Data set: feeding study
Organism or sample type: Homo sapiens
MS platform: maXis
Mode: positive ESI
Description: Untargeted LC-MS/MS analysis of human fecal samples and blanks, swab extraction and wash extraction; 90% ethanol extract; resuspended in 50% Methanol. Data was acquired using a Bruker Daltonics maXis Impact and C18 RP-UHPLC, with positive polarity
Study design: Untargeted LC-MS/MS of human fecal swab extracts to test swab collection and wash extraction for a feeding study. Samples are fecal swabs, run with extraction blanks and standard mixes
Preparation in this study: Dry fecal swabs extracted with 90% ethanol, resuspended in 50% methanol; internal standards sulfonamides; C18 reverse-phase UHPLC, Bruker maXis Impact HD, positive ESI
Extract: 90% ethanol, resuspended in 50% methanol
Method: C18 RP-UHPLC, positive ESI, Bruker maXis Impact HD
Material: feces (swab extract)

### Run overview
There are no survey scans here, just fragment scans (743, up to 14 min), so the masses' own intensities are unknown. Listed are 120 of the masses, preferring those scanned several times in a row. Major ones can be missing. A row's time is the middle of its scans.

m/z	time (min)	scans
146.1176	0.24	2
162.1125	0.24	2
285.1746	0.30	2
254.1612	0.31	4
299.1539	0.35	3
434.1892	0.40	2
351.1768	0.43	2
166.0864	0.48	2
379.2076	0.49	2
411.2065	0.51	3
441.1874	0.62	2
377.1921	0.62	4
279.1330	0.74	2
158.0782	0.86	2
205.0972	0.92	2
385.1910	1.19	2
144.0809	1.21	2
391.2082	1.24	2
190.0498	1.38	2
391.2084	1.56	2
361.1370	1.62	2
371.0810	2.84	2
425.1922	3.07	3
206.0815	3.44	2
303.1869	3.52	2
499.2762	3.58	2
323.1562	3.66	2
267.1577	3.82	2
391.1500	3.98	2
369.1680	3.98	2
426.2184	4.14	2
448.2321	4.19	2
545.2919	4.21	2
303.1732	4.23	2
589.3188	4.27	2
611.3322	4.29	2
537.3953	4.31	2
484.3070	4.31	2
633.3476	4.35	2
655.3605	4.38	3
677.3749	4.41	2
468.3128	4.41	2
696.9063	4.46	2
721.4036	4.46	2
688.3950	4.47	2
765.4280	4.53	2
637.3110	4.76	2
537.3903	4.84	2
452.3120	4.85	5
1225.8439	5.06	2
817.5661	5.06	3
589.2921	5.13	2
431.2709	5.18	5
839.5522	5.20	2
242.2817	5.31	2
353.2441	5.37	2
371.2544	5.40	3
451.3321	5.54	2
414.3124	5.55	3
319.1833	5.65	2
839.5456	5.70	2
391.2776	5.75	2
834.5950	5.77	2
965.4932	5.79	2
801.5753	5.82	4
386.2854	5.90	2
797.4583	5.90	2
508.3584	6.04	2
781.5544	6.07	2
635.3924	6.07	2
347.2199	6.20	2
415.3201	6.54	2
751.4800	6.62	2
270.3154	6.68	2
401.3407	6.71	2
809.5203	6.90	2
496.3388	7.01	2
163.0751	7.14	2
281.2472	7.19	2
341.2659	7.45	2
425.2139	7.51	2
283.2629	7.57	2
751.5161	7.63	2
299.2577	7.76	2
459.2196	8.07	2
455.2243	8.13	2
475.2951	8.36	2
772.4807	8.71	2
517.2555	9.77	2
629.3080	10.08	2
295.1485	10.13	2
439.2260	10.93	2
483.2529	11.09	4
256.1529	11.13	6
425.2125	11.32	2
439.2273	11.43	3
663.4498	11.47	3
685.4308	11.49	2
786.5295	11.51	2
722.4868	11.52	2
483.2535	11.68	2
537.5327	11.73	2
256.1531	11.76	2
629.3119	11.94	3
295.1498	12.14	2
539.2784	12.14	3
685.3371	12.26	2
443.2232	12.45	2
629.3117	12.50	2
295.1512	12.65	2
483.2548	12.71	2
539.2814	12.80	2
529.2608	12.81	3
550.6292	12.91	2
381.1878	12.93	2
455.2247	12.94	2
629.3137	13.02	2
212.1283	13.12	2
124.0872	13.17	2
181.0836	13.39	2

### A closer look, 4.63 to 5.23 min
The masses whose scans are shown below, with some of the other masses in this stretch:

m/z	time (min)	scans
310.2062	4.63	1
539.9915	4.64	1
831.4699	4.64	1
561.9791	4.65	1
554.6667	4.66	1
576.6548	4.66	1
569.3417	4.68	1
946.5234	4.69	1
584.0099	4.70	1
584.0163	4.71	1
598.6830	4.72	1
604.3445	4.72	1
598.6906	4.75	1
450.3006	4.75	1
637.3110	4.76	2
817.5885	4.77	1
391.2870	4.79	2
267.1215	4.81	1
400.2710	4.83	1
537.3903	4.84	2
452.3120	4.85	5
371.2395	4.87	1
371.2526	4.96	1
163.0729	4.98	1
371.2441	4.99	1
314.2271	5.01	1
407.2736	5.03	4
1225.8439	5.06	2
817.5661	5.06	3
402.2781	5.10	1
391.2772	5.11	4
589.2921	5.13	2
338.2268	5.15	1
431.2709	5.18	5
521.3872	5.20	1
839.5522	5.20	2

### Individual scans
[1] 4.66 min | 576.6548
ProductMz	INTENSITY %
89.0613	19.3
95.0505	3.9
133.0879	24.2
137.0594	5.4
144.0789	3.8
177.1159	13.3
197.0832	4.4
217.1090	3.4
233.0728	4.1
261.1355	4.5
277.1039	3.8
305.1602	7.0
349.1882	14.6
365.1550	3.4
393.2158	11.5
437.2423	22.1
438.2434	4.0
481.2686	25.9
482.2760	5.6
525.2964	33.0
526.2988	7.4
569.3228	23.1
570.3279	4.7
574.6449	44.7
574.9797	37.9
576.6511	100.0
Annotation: Small ions: 95.0505 C6H7O+, 89.0613 C4H9O2+. Possible markers: 89.0613 (polyethylene glycol unit). No formula scored well. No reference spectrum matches.

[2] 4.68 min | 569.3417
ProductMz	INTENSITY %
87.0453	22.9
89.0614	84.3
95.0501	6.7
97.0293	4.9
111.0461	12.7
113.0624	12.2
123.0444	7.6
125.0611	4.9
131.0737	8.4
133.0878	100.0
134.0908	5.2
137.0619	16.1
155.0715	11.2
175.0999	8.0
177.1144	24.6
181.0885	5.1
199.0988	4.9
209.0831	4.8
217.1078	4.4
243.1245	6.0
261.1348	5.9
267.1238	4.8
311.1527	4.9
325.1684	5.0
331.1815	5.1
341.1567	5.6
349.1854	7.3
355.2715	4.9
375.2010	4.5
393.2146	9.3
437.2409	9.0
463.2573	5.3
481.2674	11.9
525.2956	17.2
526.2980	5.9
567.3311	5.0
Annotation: Small ions: 89.0614 C4H9O2+, 87.0453 C4H7O2+. Possible markers: 89.0614 (polyethylene glycol unit). No formula scored well. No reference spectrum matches.

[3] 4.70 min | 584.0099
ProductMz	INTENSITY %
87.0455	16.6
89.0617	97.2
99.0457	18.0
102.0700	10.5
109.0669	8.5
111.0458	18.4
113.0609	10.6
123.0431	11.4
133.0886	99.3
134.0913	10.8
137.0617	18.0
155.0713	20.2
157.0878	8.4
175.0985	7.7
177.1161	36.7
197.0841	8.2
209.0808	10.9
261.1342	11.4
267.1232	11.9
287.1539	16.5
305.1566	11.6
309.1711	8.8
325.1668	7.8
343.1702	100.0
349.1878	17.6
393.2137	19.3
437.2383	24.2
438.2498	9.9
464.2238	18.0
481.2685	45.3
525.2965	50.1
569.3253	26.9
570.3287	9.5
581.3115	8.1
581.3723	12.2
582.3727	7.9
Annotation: Small ions: 111.0458 C6H7O2+, 99.0457 C5H7O2+, 87.0455 C4H7O2+. No formula scored well. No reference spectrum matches.

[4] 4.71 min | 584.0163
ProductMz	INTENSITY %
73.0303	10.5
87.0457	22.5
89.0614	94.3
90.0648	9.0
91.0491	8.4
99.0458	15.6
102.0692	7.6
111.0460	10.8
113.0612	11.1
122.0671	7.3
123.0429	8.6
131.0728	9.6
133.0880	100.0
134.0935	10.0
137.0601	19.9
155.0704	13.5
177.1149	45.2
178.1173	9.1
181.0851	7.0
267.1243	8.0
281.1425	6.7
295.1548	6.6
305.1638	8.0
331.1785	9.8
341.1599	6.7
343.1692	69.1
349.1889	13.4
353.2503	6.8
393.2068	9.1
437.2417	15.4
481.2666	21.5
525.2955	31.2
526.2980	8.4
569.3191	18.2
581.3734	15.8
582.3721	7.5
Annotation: Small ions: 113.0612 C6H9O2+, 99.0458 C5H7O2+, 89.0614 C4H9O2+, 87.0457 C4H7O2+. Possible markers: 89.0614 (polyethylene glycol unit). No formula scored well. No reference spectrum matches.

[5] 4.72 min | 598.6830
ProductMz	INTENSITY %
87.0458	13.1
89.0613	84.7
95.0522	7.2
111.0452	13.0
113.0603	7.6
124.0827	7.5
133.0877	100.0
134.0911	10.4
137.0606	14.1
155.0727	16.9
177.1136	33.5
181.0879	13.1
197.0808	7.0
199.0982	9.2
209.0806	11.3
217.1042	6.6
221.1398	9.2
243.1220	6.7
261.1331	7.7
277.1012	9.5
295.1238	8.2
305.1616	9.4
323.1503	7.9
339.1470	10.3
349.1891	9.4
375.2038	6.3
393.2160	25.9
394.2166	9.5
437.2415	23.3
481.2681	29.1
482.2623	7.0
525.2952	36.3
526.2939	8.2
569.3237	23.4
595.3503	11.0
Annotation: Small ions: 89.0613 C4H9O2+, 87.0458 C4H7O2+. Possible markers: 89.0613 (polyethylene glycol unit). No formula scored well. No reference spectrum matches.

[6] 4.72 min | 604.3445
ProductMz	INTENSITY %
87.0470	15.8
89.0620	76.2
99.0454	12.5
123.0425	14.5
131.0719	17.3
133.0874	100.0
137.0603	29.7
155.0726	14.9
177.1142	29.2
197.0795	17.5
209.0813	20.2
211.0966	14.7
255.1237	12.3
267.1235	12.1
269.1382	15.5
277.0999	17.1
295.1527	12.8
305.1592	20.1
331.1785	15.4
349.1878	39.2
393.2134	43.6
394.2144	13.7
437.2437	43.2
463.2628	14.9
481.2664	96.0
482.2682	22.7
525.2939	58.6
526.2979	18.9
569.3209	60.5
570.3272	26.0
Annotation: Best ion formula, uncertain: C31H51NNaO9+. Another ion of the same compound would help confirm this.
Annotated peaks:
99.0454 C5H7O2+
131.0719 C6H11O3+
255.1237 C13H19O5+
349.1878 C16H29O8+
463.2628 C24H40NaO7+

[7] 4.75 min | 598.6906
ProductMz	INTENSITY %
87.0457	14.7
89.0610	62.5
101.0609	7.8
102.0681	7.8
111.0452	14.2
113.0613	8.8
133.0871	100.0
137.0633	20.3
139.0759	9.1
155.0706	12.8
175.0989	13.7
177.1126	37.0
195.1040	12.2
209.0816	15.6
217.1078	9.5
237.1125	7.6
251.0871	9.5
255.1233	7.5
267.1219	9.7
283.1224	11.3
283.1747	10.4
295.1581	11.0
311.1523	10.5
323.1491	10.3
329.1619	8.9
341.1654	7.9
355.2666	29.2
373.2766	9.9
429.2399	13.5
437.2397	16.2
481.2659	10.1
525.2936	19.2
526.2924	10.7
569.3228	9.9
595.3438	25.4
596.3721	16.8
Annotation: Small ions: 113.0613 C6H9O2+, 89.0610 C4H9O2+, 87.0457 C4H7O2+. Possible markers: 89.0610 (polyethylene glycol unit). No formula scored well. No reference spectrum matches.

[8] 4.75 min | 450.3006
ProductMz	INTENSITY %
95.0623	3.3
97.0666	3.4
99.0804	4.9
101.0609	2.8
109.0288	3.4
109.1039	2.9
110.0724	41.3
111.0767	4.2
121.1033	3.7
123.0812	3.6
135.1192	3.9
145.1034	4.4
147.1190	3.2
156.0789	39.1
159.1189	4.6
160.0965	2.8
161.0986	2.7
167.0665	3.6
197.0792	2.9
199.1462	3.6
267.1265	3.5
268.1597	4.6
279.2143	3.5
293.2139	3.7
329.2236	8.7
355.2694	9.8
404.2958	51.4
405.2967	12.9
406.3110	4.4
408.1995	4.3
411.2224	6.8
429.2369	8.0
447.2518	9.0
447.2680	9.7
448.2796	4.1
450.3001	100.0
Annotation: Best ion formula, uncertain: C24H40N3O5+. A better scan would help confirm this.
Annotated peaks:
97.0666 C6H9O+
99.0804 C6H11O+
101.0609 C5H9O2+
109.0288 C6H5O2+
110.0724 C5H8N3+
160.0965 C7H14NO3+
167.0665 C4H11N2O5+
199.1462 C10H19N2O2+
279.2143 C14H31O5+
329.2236 C20H29N2O2+
406.3110 C23H40N3O3+
450.3001 C24H40N3O5+ (precursor)

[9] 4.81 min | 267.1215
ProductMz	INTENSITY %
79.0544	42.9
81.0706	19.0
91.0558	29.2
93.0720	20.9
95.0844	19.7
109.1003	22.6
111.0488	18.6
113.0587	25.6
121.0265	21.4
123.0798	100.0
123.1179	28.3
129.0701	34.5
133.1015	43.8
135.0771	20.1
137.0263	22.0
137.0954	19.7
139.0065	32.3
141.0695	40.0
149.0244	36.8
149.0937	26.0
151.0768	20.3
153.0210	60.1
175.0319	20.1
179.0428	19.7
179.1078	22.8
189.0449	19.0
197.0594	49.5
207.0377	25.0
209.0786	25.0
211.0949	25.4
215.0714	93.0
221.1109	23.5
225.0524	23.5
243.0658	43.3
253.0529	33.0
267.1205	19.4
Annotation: Best ion formula, uncertain: C12H20NaO5+. This spectrum alone may not be enough to confirm it.
Annotated peaks:
79.0544 C6H7+
81.0706 C6H9+
91.0558 C7H7+
121.0265 C5H6NaO2+
123.1179 C9H15+
129.0701 C10H9+
133.1015 C10H13+
135.0771 C7H12NaO+
141.0695 C11H9+
149.0937 C8H14NaO+
151.0768 C9H11O2+
179.1078 C11H15O2+
267.1205 C12H20NaO5+ (precursor)

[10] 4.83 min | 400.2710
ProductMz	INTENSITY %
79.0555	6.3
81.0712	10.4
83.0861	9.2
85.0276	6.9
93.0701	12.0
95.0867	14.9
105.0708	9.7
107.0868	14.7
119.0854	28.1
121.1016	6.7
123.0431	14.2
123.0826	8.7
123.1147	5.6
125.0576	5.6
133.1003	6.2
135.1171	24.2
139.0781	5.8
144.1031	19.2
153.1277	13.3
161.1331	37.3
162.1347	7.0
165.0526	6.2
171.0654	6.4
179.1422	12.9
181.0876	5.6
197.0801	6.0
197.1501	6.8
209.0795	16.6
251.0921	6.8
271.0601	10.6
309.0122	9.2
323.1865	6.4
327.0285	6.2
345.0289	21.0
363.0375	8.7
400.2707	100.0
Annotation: C21H38NO6+; most likely C21H37NO6 as [M+H]+. No structure assigned. A better scan would help confirm this.
Annotated peaks:
79.0555 C6H7+
81.0712 C6H9+
83.0861 C6H11+
85.0276 C4H5O2+
93.0701 C7H9+
95.0867 C7H11+
105.0708 C8H9+
107.0868 C8H11+
119.0854 C9H11+
121.1016 C9H13+
133.1003 C10H13+
135.1171 C10H15+
144.1031 C7H14NO2+
153.1277 C10H17O+
161.1331 C12H17+
171.0654 C8H11O4+
179.1422 C12H19O+
181.0876 C10H13O3+
197.0801 C10H13O4+
323.1865 C18H27O5+
400.2707 C21H38NO6+ (precursor)

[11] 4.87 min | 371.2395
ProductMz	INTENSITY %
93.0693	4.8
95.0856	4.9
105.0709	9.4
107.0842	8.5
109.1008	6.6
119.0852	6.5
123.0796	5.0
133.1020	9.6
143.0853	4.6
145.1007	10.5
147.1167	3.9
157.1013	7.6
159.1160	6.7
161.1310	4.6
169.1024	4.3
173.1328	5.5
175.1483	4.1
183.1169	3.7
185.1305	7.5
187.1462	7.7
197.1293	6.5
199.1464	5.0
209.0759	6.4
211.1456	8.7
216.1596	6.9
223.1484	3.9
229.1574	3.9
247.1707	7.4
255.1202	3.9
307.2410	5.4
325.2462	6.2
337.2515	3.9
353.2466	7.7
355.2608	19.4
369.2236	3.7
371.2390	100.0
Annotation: C18H36NaO6+; most likely C18H36O6 as [M+Na]+. No structure assigned. Another ion of the same compound would help confirm this.
Annotated peaks:
93.0693 C7H9+
95.0856 C7H11+
105.0709 C8H9+
109.1008 C8H13+
119.0852 C9H11+
133.1020 C10H13+
143.0853 C11H11+
147.1167 C11H15+
157.1013 C12H13+
169.1024 C13H13+
173.1328 C13H17+
175.1483 C13H19+
183.1169 C14H15+
229.1574 C16H21O+
247.1707 C16H23O2+
255.1202 C11H20NaO5+
371.2390 C18H36NaO6+ (precursor)

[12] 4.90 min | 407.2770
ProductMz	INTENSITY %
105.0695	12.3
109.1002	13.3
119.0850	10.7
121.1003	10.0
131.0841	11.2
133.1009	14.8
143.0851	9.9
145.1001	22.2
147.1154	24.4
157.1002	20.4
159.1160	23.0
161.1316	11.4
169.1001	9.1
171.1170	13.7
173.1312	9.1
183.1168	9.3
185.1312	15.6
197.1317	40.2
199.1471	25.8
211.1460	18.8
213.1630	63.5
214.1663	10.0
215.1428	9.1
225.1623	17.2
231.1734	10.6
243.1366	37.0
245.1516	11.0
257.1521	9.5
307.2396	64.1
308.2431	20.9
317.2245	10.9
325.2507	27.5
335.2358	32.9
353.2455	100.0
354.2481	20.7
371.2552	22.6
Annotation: [M+H]+ of C24H38O5; best candidate, uncertain: 3-alpha-7-beta-12-keto, CC(CCC(=O)O)C1CCC2C3C(O)CC4CC(O)CCC4(C)C3CC(=O)C12C.
Annotated peaks:
105.0695 C8H9+
109.1002 C8H13+
119.0850 C9H11+
121.1003 C9H13+
131.0841 C10H11+
133.1009 C10H13+
143.0851 C11H11+
145.1001 C11H13+
157.1002 C12H13+
159.1160 C12H15+
161.1316 C12H17+
169.1001 C13H13+
171.1170 C13H15+
173.1312 C13H17+
183.1168 C14H15+
185.1312 C14H17+
197.1317 C15H17+
199.1471 C15H19+
213.1630 C16H21+
215.1428 C15H19O+
231.1734 C16H23O+
245.1516 C16H21O2+
307.2396 C23H31+
317.2245 C24H29+
325.2507 C23H33O+
335.2358 C24H31O+
353.2455 C24H33O2+
371.2552 C24H35O3+
Chance of each structure for C24H38O5 [M+H]+:
3-alpha-7-beta-12-keto, CC(CCC(=O)O)C1CCC2C3C(O)CC4CC(O)CCC4(C)C3CC(=O)C12C: 66%
CC(CCC(=O)O)C1CC(=O)C2C3CCC4CC(O)CCC4(C)C3CC(O)C12C: 5%
other: 29%

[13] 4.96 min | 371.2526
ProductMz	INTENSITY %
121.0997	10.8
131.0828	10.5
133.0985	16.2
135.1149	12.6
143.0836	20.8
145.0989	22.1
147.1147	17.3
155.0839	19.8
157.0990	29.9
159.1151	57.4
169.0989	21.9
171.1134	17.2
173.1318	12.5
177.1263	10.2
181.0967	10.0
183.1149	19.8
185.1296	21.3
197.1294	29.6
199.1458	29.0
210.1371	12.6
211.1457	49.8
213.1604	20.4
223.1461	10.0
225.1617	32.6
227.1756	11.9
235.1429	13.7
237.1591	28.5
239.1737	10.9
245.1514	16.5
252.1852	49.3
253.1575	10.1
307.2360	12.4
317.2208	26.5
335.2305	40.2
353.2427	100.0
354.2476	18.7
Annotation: Comes out with scan 12, and together they fit one molecule, C24H38O5, as [M+H]+ there and [M+H-2H2O]+ here. From this scan alone: Neutral losses: H2O to 353.2427, 2 H2O to 335.2305, 3 H2O to 317.2208, CH2O2 + H2O to 307.2360. No formula scored well. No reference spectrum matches.

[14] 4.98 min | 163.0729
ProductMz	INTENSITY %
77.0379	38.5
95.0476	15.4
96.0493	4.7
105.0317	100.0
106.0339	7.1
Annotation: No formula scored well. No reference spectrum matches.

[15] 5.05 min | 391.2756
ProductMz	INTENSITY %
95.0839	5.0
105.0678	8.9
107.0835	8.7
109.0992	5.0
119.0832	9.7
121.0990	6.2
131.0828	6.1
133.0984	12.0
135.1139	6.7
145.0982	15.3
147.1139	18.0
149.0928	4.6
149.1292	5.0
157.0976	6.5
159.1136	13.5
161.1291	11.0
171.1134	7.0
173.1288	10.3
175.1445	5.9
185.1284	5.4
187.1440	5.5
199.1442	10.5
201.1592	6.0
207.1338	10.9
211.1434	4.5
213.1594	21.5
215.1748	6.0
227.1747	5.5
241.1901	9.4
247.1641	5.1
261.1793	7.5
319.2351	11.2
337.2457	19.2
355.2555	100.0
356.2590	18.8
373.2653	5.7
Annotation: Neutral losses: 2 H2O to 355.2555, 3 H2O to 337.2457. No formula scored well. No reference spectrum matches.

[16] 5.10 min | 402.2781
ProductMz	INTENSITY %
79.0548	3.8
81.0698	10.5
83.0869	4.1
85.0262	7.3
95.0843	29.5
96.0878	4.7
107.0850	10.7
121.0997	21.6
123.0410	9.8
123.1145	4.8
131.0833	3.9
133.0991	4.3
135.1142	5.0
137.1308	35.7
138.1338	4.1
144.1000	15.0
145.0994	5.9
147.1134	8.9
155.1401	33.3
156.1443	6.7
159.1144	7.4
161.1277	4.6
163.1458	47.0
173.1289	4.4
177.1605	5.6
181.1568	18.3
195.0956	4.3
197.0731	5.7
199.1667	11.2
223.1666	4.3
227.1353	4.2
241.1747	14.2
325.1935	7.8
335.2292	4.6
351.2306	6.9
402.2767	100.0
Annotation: Small ions: 83.0869 C6H11+, 79.0548 C6H7+. No formula scored well. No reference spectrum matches.

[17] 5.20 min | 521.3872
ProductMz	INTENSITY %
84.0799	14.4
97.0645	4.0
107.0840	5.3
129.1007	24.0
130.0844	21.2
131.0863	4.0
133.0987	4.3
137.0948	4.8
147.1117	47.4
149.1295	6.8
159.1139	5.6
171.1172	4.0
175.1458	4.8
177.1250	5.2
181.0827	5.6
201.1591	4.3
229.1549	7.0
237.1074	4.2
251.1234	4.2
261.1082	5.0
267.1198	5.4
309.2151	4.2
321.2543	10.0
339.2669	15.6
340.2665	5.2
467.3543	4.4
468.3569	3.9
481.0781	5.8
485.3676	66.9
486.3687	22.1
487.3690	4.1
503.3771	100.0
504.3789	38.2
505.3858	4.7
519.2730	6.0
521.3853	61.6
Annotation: Neutral losses: H2O to 503.3771, 2 H2O to 485.3676. Small ions: 147.1117 C6H15N2O2+, 84.0799 C5H10N+. No formula scored well. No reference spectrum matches.

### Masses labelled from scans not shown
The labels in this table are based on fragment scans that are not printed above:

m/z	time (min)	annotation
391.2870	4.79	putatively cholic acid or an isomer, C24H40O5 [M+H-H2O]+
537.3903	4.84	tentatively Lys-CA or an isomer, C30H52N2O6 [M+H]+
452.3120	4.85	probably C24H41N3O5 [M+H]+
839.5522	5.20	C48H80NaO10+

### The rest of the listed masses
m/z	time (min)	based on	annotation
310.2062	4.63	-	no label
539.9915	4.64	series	likely a PEG-type polymer or detergent, one of a series with steps of C2H4O
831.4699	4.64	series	likely a PEG-type polymer or detergent, one of a series with steps of C2H4O
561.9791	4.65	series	likely a PEG-type polymer or detergent, one of a series with steps of C2H4O
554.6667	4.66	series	likely a PEG-type polymer or detergent, one of a series with steps of C2H4O
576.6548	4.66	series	likely a PEG-type polymer or detergent, one of a series with steps of C2H4O
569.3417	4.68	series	likely a PEG-type polymer or detergent, one of a series with steps of C2H4O
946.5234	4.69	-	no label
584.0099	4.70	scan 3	no label
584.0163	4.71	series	likely a PEG-type polymer or detergent, one of a series with steps of C2H4O
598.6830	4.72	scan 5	no label
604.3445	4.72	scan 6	tentatively C31H51NNaO9+
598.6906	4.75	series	likely a PEG-type polymer or detergent, one of a series with steps of C2H4O
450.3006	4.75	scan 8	tentatively C24H40N3O5+
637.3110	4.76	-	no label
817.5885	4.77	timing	probably [2M+H]+ of the molecule that gives 391.2870 (putatively cholic acid or an isomer)
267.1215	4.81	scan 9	tentatively C12H20NaO5+
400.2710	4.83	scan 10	probably C21H37NO6 [M+H]+
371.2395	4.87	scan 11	probably C18H36O6 [M+Na]+
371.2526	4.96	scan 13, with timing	probably [M+H-2H2O]+ of the molecule that gives 407.2736 (tentatively 3-alpha-7-beta-12-keto)
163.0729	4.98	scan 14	no label
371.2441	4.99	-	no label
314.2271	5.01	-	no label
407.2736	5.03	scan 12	tentatively 3-alpha-7-beta-12-keto, C24H38O5 [M+H]+
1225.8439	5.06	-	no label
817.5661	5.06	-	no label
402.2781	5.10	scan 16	no label
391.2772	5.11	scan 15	no label
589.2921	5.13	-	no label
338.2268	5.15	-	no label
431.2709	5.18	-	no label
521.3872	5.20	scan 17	no label

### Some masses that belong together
- At 4.79 min, 2 masses probably come from one molecule, putatively cholic acid or an isomer (C24H40O5): 391.2870 [M+H-H2O]+ and 817.5885 [2M+H]+.
- At 5.03 min, 2 masses probably come from one molecule, tentatively 3-alpha-7-beta-12-keto (C24H38O5): 407.2736 [M+H]+ and 371.2526 [M+H-2H2O]+.